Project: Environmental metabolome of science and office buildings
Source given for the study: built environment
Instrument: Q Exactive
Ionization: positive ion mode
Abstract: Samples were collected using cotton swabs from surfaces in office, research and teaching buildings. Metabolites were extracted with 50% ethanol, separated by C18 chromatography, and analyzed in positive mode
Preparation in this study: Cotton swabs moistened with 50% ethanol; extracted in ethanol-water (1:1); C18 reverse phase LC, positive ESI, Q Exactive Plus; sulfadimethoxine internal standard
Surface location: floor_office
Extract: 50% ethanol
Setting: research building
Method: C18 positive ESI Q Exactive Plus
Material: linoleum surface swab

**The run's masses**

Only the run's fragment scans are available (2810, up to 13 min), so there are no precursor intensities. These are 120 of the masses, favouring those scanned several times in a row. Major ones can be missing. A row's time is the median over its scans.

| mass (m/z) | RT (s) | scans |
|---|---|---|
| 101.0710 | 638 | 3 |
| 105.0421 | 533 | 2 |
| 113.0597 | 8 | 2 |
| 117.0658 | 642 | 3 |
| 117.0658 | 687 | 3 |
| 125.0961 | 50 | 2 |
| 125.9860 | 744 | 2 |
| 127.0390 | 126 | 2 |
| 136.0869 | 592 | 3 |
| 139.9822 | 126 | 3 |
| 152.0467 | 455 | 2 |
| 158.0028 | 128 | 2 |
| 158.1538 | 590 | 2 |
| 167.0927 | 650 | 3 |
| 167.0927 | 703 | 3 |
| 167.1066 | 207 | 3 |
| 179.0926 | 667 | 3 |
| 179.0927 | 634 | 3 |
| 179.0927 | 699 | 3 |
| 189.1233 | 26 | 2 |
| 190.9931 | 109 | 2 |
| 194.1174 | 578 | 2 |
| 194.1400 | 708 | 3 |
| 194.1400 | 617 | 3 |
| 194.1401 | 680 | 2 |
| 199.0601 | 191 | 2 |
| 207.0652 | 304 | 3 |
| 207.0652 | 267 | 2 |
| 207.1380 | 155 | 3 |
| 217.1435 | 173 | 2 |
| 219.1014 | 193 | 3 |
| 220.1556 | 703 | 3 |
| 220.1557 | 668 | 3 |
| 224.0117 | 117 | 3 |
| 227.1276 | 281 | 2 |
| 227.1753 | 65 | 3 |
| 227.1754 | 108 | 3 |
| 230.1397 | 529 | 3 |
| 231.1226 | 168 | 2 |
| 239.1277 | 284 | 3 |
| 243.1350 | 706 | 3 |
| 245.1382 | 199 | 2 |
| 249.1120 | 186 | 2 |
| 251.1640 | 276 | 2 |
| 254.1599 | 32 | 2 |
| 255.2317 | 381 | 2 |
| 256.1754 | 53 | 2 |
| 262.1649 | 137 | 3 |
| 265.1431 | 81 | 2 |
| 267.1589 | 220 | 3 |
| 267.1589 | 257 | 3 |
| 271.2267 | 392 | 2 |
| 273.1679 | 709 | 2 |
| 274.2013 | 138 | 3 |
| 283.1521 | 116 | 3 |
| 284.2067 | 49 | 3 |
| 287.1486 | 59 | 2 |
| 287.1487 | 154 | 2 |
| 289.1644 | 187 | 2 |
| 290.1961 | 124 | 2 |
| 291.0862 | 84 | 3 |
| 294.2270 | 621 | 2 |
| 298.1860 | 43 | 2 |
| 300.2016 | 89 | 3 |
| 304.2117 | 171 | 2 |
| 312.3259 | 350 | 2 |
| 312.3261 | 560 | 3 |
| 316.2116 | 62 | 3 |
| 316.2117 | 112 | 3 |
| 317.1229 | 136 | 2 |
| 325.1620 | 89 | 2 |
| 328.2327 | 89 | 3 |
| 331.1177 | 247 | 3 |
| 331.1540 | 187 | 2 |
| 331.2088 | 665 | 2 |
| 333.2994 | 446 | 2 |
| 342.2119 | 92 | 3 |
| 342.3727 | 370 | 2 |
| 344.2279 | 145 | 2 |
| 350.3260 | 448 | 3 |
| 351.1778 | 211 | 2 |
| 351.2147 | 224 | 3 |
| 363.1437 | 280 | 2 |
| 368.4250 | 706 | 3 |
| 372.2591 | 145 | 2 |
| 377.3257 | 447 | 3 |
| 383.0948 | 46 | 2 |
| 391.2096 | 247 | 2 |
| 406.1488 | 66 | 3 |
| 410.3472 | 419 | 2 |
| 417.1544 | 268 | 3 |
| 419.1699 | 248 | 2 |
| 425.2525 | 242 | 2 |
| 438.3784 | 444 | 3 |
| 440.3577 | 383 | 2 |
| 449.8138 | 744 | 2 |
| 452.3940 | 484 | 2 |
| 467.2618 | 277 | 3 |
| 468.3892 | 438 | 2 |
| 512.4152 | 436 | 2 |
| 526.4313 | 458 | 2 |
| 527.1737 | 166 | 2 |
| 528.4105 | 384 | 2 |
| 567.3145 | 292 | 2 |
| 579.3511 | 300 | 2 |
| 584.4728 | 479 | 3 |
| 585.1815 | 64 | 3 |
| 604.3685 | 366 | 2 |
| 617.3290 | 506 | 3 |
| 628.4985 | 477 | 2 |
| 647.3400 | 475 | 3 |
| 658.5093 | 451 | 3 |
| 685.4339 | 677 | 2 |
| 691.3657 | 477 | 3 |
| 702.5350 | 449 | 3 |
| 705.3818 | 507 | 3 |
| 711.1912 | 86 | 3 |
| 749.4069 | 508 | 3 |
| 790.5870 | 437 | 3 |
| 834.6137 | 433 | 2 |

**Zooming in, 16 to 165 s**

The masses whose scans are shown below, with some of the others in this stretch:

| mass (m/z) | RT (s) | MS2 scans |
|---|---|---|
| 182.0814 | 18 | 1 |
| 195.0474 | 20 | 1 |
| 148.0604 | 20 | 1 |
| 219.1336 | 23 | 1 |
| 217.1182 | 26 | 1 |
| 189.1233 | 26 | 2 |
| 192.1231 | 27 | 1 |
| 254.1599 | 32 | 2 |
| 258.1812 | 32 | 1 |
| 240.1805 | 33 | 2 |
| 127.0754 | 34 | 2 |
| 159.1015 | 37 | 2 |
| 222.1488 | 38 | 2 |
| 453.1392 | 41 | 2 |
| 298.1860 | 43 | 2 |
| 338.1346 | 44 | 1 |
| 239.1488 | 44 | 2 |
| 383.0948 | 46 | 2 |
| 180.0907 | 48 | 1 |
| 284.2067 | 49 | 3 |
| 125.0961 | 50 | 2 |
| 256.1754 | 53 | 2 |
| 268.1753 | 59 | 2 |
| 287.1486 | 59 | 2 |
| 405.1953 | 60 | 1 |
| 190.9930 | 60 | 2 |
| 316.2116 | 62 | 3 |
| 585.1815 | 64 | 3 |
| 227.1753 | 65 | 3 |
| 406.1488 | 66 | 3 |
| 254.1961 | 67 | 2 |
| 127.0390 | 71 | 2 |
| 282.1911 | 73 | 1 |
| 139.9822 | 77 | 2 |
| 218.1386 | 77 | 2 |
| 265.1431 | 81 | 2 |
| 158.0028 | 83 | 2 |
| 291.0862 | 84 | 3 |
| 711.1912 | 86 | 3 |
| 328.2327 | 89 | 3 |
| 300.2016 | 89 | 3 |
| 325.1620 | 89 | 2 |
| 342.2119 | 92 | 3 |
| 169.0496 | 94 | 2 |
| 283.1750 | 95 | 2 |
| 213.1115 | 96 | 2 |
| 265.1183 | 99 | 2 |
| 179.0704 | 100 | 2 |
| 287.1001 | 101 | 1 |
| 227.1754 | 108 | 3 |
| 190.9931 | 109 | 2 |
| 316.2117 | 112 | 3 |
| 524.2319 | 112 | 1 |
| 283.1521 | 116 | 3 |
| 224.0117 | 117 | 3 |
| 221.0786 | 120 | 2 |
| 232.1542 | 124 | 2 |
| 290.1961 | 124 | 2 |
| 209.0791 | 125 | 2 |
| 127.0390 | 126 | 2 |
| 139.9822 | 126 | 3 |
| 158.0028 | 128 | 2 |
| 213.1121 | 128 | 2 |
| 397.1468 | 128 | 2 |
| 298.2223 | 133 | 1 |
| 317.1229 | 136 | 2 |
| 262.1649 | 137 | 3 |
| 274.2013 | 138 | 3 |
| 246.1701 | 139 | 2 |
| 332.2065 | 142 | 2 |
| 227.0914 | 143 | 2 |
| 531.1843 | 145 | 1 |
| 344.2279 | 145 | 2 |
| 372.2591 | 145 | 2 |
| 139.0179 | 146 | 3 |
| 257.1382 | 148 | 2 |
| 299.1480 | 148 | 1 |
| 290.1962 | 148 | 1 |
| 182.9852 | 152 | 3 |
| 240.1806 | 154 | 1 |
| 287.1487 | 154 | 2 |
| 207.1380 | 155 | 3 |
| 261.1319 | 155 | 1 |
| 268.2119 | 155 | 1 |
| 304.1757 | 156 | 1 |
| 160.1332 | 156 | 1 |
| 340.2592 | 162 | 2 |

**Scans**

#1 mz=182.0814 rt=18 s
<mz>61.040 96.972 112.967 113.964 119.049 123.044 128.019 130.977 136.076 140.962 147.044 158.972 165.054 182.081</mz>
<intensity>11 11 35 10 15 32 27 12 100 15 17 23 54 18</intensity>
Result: Likely formula C9H11NO3 ([M+H]+, ion C9H12NO3+).
Ranked candidates for C9H11NO3 [M+H]+:
- Tyrosine, NC(Cc1ccc(O)cc1)C(=O)O (0.35)
- o-Tyrosine, NC(Cc1ccccc1O)C(=O)O (0.09)
- other (0.56)
Assigned peaks:
- m/z 119.049 C8H7O+
- m/z 123.044 C7H7O2+
- m/z 136.076 C8H10NO+
- m/z 147.044 C9H7O2+
- m/z 165.054 C9H9O3+
- m/z 182.081 C9H12NO3+ precursor

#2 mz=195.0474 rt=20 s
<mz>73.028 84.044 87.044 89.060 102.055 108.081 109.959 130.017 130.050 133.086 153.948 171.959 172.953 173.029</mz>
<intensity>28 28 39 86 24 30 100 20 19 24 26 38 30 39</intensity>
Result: By mass alone: 130.050 C5H8NO3+, 102.055 C4H8NO2+.

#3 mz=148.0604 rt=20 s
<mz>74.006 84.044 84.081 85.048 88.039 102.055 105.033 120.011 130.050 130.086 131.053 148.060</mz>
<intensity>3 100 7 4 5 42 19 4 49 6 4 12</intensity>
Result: glutamic acid, C5H9NO4, [M+H]+, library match (level 2). SMILES NC(CCC(=O)O)C(=O)O. Class: Organic acids and derivatives > Carboxylic acids and derivatives.
Assigned peaks:
- m/z 84.044 C4H6NO+
- m/z 102.055 C4H8NO2+
- m/z 130.050 C5H8NO3+
- m/z 148.060 C5H10NO4+ precursor

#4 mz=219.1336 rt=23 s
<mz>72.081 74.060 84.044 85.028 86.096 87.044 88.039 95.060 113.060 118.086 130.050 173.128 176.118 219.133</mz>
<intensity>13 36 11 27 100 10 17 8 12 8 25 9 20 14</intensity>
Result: Likely formula C9H18N2O4 ([M+H]+, ion C9H19N2O4+). Class: Carboxylic acids and derivatives.
Ranked candidates for C9H18N2O4 [M+H]+:
- Leu-Ser, CC(C)CC(N)C(=O)NC(CO)C(=O)O (0.08)
- isoleucylserine, CCC(C)C(N)C(=O)NC(CO)C(=O)O (0.04)
- other (0.88)
Assigned peaks:
- m/z 72.081 C4H10N+
- m/z 74.060 C3H8NO+
- m/z 84.044 C4H6NO+
- m/z 85.028 C4H5O2+
- m/z 86.096 C5H12N+
- m/z 87.044 C4H7O2+
- m/z 88.039 C3H6NO2+
- m/z 95.060 C5H7N2+
- m/z 113.060 C6H9O2+
- m/z 118.086 C5H12NO2+
- m/z 130.050 C5H8NO3+
- m/z 173.128 C8H17N2O2+
- m/z 219.133 C9H19N2O4+ precursor

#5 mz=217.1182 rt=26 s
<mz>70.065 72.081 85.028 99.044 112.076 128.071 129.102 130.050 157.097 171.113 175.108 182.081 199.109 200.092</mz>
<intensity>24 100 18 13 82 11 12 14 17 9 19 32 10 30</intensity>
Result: Likely 2,5-Bis(acetylamino)pentanoic acid, CC(=O)NCCCC(NC(C)=O)C(=O)O (C9H16N2O4, [M+H]+).
Ranked candidates for C9H16N2O4 [M+H]+:
- 2,5-Bis(acetylamino)pentanoic acid, CC(=O)NCCCC(NC(C)=O)C(=O)O (0.78)
- other (0.22)
Assigned peaks:
- m/z 70.065 C4H8N+
- m/z 72.081 C4H10N+
- m/z 85.028 C4H5O2+
- m/z 99.044 C5H7O2+
- m/z 112.076 C6H10NO+
- m/z 128.071 C6H10NO2+
- m/z 129.102 C6H13N2O+
- m/z 130.050 C5H8NO3+ (piece *CC(NC(C)=O)C(=O)O)
- m/z 157.097 C7H13N2O2+
- m/z 171.113 C8H15N2O2+
- m/z 175.108 C7H15N2O3+
- m/z 182.081 C9H12NO3+
- m/z 199.109 C9H15N2O3+
- m/z 200.092 C9H14NO4+

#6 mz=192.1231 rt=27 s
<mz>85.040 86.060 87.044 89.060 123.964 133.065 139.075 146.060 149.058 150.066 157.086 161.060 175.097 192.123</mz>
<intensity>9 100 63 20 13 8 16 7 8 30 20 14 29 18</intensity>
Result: Ion formula C8H18NO4+; adduct and structure open.
Ranked candidates for C8H17NO4 [M+H]+:
- 2-(2-hydroxyethoxy)ethyl 4-aminobutanoate, NCCCC(=O)OCCOCCO (0.37)
- other (0.63)
Assigned peaks:
- m/z 86.060 C4H8NO+
- m/z 87.044 C4H7O2+
- m/z 89.060 C4H9O2+
- m/z 139.075 C8H11O2+
- m/z 157.086 C8H13O3+
- m/z 175.097 C8H15O4+
- m/z 192.123 C8H18NO4+ precursor

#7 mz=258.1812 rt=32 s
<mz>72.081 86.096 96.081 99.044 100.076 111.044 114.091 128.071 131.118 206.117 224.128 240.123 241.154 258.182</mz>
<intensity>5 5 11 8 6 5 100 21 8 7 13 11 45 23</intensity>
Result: Ion formula C12H24N3O3+; adduct and structure open.
Assigned peaks:
- m/z 72.081 C4H10N+
- m/z 86.096 C5H12N+
- m/z 96.081 C6H10N+
- m/z 99.044 C5H7O2+
- m/z 100.076 C5H10NO+
- m/z 111.044 C6H7O2+
- m/z 114.091 C6H12NO+
- m/z 128.071 C6H10NO2+
- m/z 131.118 C6H15N2O+
- m/z 241.154 C12H21N2O3+
- m/z 258.182 C12H24N3O3+ precursor

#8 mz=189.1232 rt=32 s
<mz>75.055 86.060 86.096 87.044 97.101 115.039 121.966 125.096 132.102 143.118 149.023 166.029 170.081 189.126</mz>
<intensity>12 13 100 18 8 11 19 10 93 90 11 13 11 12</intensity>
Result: Likely formula C8H16N2O3 ([M+H]+, ion C8H17N2O3+). Class: Carboxylic acids and derivatives.
Assigned peaks:
- m/z 75.055 C2H7N2O+
- m/z 86.060 C4H8NO+
- m/z 86.096 C5H12N+
- m/z 87.044 C4H7O2+
- m/z 97.101 C7H13+
- m/z 115.039 C5H7O3+
- m/z 132.102 C6H14NO2+
- m/z 143.118 C7H15N2O+

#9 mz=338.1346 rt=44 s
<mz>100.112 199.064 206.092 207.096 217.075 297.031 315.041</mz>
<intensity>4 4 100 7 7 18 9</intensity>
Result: Losses from the precursor: C5H8O4 to 206.092. Candidate ion formulas, none certain: C15H20N3O6+ 0.12.

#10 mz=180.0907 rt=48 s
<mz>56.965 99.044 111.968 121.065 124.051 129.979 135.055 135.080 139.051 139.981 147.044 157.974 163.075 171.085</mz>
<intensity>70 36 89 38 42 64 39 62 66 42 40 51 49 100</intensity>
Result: By mass alone: 135.080 C9H11O+, 121.065 C8H9O+.

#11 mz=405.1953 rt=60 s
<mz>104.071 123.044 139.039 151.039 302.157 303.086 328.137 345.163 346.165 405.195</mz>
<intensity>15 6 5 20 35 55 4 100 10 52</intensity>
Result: By mass alone: 139.039 C7H7O3+, 123.044 C7H7O2+, 104.071 C4H10NO2+.

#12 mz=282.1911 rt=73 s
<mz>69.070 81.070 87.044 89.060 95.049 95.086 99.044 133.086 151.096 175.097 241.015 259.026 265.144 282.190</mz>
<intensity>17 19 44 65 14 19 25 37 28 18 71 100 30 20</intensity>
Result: Best ion formula, uncertain: C12H28NO6+.
Ranked candidates for C12H24O6 [M+NH4]+:
- 18-Crown-6, C1COCCOCCOCCOCCOCCO1 (0.47)
- other (0.53)
Assigned peaks:
- m/z 69.070 C5H9+
- m/z 81.070 C6H9+
- m/z 87.044 C4H7O2+
- m/z 89.060 C4H9O2+
- m/z 95.049 C6H7O+
- m/z 95.086 C7H11+
- m/z 99.044 C5H7O2+
- m/z 133.086 C6H13O3+
- m/z 151.096 C6H15O4+
- m/z 282.190 C12H28NO6+ precursor

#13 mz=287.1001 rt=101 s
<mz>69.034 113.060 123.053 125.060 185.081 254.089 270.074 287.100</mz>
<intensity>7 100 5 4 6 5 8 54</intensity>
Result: Likely formula C13H16N2O4 ([M+Na]+, ion C13H16N2NaO4+). Class: Benzene and substituted derivatives.
Ranked candidates for C13H16N2O4 [M+Na]+:
- 2-(2-methylprop-2-enoyloxy)ethyl 3,5-diaminobenzoate, C=C(C)C(=O)OCCOC(=O)c1cc(N)cc(N)c1 (0.11)
- other (0.89)
Assigned peaks:
- m/z 69.034 C4H5O+
- m/z 113.060 C6H9O2+
- m/z 123.053 C4H8N2NaO+
- m/z 185.081 C9H13O4+
- m/z 270.074 C13H13NNaO4+
- m/z 287.100 C13H16N2NaO4+ precursor

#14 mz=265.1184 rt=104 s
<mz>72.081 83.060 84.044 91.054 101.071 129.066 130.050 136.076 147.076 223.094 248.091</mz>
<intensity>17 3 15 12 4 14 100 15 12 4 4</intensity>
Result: Comes out with scan 13, and together they fit one molecule, C13H16N2O4, as [M+Na]+ there and [M+H]+ here. Neutral formula C13H16N2O4 ([M+H]+); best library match Phenylacetylglutamine, SMILES NC(=O)CCC(NC(=O)Cc1ccccc1)C(=O)O.
Assigned peaks:
- m/z 83.060 C4H7N2+
- m/z 84.044 C4H6NO+
- m/z 91.054 C7H7+ benzyl/tropylium
- m/z 101.071 C4H9N2O+
- m/z 129.066 C5H9N2O2+
- m/z 130.050 C5H8NO3+ (piece *C(CCC(N)=O)C(=O)O)
- m/z 136.076 C8H10NO+ (piece *NC(=O)Cc1ccccc1)
- m/z 147.076 C5H11N2O3+ (piece *NC(CCC(N)=O)C(=O)O)
- m/z 248.091 C13H14NO4+

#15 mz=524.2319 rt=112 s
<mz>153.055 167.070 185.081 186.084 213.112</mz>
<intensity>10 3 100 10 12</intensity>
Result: Likely formula C22H34O13 ([M+NH4]+, ion C22H38NO13+). This scan alone may not settle the call.
Assigned peaks:
- m/z 153.055 C8H9O3+
- m/z 185.081 C9H13O4+
- m/z 213.112 C11H17O4+

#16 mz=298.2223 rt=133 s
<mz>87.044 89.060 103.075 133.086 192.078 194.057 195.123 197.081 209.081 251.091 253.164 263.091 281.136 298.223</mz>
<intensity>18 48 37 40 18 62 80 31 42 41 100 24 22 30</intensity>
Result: Likely formula C13H28O6 ([M+NH4]+, ion C13H32NO6+).
Assigned peaks:
- m/z 87.044 C4H7O2+
- m/z 89.060 C4H9O2+
- m/z 103.075 C5H11O2+
- m/z 133.086 C6H13O3+
- m/z 195.123 C8H19O5+
- m/z 253.164 C11H25O6+
- m/z 298.223 C13H32NO6+ precursor

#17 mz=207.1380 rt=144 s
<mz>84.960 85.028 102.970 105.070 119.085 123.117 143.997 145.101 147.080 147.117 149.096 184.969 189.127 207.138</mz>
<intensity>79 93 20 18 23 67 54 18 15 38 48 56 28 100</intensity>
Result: Likely formula C13H18O2 ([M+H]+, ion C13H19O2+).
Assigned peaks:
- m/z 85.028 C4H5O2+
- m/z 105.070 C8H9+
- m/z 119.085 C9H11+
- m/z 123.117 C9H15+
- m/z 145.101 C11H13+
- m/z 147.080 C10H11O+
- m/z 147.117 C11H15+
- m/z 149.096 C10H13O+
- m/z 189.127 C13H17O+
- m/z 207.138 C13H19O2+ precursor

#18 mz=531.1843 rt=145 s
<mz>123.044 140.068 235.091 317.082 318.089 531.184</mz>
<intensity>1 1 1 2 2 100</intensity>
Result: Best ion formula, uncertain: C25H32NaO11+. This scan alone may not settle the call.

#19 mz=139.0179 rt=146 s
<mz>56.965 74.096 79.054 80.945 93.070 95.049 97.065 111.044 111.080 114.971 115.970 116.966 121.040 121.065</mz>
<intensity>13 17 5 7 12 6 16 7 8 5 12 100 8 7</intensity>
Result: Not annotated.

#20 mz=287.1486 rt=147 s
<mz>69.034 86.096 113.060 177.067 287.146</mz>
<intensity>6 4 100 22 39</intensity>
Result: Tentatively C=C(C)C(=O)OCCOCCOCCOC(=O)C(=C)C (C14H22O6, [M+H]+).
Ranked candidates for C14H22O6 [M+H]+:
- C=C(C)C(=O)OCCOCCOCCOC(=O)C(=C)C (0.55)
- other (0.45)
Assigned peaks:
- m/z 69.034 C4H5O+
- m/z 113.060 C6H9O2+
- m/z 287.146 C14H23O6+ precursor

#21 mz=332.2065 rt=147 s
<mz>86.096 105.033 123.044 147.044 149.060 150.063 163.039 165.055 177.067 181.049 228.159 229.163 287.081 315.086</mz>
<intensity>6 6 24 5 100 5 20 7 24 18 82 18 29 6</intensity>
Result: Best ion formula, uncertain: C16H30NO6+. This scan alone may not settle the call.
Assigned peaks:
- m/z 105.033 C7H5O+
- m/z 123.044 C7H7O2+
- m/z 147.044 C9H7O2+
- m/z 149.060 C9H9O2+
- m/z 163.039 C9H7O3+
- m/z 165.055 C9H9O3+
- m/z 181.049 C9H9O4+
- m/z 228.159 C12H22NO3+

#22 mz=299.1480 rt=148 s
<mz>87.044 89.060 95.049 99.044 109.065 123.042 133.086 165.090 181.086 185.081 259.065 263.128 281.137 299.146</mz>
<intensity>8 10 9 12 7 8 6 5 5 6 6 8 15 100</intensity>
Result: Losses from the precursor: H2O to 281.137, 2 H2O to 263.128. By mass alone: 133.086 C6H13O3+, 109.065 C7H9O+, 99.044 C5H7O2+, 95.049 C6H7O+, 89.060 C4H9O2+, 87.044 C4H7O2+.

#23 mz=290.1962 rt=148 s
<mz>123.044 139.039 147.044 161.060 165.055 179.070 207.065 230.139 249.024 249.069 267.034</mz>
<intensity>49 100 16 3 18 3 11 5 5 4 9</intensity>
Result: Best ion formula, uncertain: C14H28NO5+. Another ion of the same compound would help confirm this.
Assigned peaks:
- m/z 123.044 C7H7O2+
- m/z 139.039 C7H7O3+
- m/z 147.044 C9H7O2+
- m/z 230.139 C11H20NO4+

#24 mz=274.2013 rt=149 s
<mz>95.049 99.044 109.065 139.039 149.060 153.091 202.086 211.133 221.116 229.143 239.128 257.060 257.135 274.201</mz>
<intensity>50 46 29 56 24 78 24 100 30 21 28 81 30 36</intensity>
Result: Likely formula C14H24O4 ([M+NH4]+, ion C14H28NO4+). This scan alone may not settle the call.
Assigned peaks:
- m/z 95.049 C6H7O+
- m/z 99.044 C5H7O2+
- m/z 109.065 C7H9O+
- m/z 139.039 C7H7O3+
- m/z 149.060 C9H9O2+
- m/z 211.133 C12H19O3+
- m/z 229.143 C12H21O4+
- m/z 274.201 C14H28NO4+ precursor

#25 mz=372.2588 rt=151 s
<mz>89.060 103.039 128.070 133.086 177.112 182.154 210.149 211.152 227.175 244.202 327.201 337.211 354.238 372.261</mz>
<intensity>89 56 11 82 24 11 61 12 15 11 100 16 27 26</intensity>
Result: Likely formula C16H34O8 ([M+NH4]+, ion C16H38NO8+). Class: Organooxygen compounds. This scan alone may not settle the call.
Ranked candidates for C16H34O8 [M+NH4]+:
- CCOCCOCCOCCOCCOCCOCCOCCO (0.29)
- other (0.71)
Assigned peaks:
- m/z 89.060 C4H9O2+
- m/z 103.039 C4H7O3+
- m/z 133.086 C6H13O3+
- m/z 177.112 C8H17O4+
- m/z 182.154 C11H20NO+
- m/z 327.201 C14H31O8+
- m/z 372.261 C16H38NO8+ precursor

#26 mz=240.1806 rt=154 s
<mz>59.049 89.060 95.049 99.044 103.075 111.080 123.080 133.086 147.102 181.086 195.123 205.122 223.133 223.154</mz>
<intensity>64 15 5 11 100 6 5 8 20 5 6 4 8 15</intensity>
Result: Likely Tetraglyme, COCCOCCOCCOCCOC (C10H22O5, [M+NH4]+).
Ranked candidates for C10H22O5 [M+NH4]+:
- Tetraglyme, COCCOCCOCCOCCOC (0.79)
- other (0.21)
Assigned peaks:
- m/z 59.049 C3H7O+
- m/z 89.060 C4H9O2+ (piece *COCCOC)
- m/z 95.049 C6H7O+
- m/z 99.044 C5H7O2+
- m/z 103.075 C5H11O2+ (piece *CCOCCOC)
- m/z 111.080 C7H11O+
- m/z 123.080 C8H11O+
- m/z 147.102 C7H15O3+ (piece *CCOCCOCCOC)
- m/z 195.123 C8H19O5+
- m/z 223.154 C10H23O5+

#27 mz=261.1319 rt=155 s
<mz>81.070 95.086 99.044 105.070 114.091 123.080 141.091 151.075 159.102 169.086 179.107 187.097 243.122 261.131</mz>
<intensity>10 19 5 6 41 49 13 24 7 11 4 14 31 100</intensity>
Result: Losses from the precursor: H2O to 243.122. By mass alone: 159.102 C8H15O3+, 141.091 C8H13O2+, 123.080 C8H11O+, 114.091 C6H12NO+, 105.070 C8H9+, 99.044 C5H7O2+, 95.086 C7H11+, 81.070 C6H9+. Candidate ion formulas, none certain: C11H18N4NaO2+ 0.16.

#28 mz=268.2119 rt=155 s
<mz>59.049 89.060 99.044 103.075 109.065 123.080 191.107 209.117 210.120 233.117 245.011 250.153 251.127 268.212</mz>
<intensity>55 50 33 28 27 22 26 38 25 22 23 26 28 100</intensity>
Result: By mass alone: 59.049 C3H7O+.

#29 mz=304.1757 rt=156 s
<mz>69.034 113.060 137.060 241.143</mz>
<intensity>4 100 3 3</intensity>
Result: Likely C=C(C)C(=O)OCCOCCOCCOC(=O)C(=C)C (C14H22O6, [M+NH4]+). Class: Carboxylic acids and derivatives.
Ranked candidates for C14H22O6 [M+NH4]+:
- C=C(C)C(=O)OCCOCCOCCOC(=O)C(=C)C (0.73)
- other (0.27)
Assigned peaks:
- m/z 113.060 C6H9O2+ (piece *CCOC(=O)C(=C)C)

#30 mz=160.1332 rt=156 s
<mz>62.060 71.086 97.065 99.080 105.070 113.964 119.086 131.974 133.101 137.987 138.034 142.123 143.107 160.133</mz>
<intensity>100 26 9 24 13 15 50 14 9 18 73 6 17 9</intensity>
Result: Ion formula C8H18NO2+; adduct and structure open. Much of the strong signal is not assigned to this ion.

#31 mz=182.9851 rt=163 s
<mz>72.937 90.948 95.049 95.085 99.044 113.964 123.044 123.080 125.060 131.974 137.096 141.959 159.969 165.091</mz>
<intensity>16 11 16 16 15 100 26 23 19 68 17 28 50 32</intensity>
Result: Reads as iron adduct ion (FeC5H7N2O2+).

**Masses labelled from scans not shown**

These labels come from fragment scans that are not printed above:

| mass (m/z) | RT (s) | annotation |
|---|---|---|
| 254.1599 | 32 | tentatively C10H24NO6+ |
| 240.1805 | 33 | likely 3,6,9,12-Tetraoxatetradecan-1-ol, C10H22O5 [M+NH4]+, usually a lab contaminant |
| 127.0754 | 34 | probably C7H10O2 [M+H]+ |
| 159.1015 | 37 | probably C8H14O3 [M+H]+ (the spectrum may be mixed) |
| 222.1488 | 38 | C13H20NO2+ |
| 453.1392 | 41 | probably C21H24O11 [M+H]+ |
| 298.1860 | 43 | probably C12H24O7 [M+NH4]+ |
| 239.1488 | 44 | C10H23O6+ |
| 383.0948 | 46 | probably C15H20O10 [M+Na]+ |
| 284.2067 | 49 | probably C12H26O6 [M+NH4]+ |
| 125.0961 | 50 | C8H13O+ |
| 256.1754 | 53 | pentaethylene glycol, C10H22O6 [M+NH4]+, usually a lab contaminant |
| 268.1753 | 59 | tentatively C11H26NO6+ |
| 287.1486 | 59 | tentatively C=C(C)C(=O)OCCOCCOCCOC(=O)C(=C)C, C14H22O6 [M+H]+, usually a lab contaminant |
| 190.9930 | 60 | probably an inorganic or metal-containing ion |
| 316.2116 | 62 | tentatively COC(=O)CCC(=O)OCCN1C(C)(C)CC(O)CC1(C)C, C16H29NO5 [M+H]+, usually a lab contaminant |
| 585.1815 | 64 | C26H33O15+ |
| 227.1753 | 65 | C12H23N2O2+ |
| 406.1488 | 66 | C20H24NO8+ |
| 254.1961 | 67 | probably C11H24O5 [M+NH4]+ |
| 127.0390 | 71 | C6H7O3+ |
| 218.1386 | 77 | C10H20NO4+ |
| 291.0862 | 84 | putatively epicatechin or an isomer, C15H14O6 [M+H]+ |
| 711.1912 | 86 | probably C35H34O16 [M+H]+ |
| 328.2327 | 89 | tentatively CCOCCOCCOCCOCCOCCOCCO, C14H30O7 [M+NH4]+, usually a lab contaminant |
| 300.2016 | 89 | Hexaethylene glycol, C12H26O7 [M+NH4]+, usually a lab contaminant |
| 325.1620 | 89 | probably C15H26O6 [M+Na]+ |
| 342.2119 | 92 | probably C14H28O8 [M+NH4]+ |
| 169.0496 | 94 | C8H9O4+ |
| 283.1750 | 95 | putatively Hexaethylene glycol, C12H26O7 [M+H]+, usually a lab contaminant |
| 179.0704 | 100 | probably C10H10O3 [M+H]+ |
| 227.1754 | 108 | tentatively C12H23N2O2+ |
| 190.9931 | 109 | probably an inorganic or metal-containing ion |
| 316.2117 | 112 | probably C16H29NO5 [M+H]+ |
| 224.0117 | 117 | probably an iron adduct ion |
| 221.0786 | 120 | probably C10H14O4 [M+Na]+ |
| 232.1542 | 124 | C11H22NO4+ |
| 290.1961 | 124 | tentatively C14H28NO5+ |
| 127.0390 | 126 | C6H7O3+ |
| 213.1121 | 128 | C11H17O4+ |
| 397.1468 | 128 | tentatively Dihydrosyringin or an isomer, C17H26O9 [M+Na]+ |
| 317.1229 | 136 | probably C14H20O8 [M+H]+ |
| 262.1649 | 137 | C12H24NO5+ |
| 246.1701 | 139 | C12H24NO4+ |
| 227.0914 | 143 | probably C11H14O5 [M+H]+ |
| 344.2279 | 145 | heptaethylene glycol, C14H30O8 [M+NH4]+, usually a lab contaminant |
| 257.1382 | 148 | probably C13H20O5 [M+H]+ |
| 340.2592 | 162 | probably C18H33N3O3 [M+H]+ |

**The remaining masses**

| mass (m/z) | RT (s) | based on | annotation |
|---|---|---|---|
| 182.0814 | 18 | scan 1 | probably C9H11NO3 [M+H]+ |
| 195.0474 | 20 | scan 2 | unknown |
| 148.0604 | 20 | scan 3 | putatively glutamic acid, C5H9NO4 [M+H]+ |
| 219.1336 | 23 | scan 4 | probably C9H18N2O4 [M+H]+ |
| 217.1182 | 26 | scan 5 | likely 2,5-Bis(acetylamino)pentanoic acid, C9H16N2O4 [M+H]+ |
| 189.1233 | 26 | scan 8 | probably C8H16N2O3 [M+H]+ |
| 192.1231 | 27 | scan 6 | C8H18NO4+ |
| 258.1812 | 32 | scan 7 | C12H24N3O3+ |
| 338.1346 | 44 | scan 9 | unknown |
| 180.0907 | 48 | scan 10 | unknown |
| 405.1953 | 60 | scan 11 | unknown |
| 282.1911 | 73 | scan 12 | tentatively C12H28NO6+ |
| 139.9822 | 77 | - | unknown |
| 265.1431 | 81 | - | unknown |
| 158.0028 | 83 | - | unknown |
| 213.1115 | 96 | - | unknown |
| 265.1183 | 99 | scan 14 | putatively Phenylacetylglutamine, C13H16N2O4 [M+H]+ |
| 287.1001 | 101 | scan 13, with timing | probably [M+Na]+ of the molecule that gives 265.1183 (putatively Phenylacetylglutamine) |
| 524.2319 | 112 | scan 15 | probably C22H34O13 [M+NH4]+ |
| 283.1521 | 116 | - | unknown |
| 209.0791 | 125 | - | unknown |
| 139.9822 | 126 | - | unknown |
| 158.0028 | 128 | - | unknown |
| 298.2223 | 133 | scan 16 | probably C13H28O6 [M+NH4]+ |
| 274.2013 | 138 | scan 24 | probably C14H24O4 [M+NH4]+ |
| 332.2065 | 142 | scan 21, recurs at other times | tentatively C16H30NO6+ (perhaps background, or a peak's tail) |
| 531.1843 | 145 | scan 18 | tentatively C25H32NaO11+ |
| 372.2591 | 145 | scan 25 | probably C16H34O8 [M+NH4]+, in a PEG-type series, so probably a contaminant |
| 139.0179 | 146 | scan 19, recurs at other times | unknown (perhaps background, or a peak's tail) |
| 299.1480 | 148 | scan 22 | unknown |
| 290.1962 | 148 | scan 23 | tentatively C14H28NO5+ |
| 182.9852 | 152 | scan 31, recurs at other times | probably an iron adduct ion (perhaps background, or a peak's tail) |
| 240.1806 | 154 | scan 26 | likely Tetraglyme, C10H22O5 [M+NH4]+, usually a lab contaminant |
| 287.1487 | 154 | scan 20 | tentatively C=C(C)C(=O)OCCOCCOCCOC(=O)C(=C)C, C14H22O6 [M+H]+, usually a lab contaminant |
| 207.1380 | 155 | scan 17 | probably C13H18O2 [M+H]+ |
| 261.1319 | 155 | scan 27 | unknown |
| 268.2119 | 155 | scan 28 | unknown |
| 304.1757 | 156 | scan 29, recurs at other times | likely C=C(C)C(=O)OCCOCCOCCOC(=O)C(=C)C, C14H22O6 [M+NH4]+, usually a lab contaminant (perhaps background, or a peak's tail) |
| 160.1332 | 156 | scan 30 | probably C8H18NO2+ (the spectrum may be mixed) |

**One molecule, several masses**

- At 99 s, 2 masses probably come from one molecule, putatively Phenylacetylglutamine (C13H16N2O4): 265.1183 [M+H]+ and 287.1001 [M+Na]+.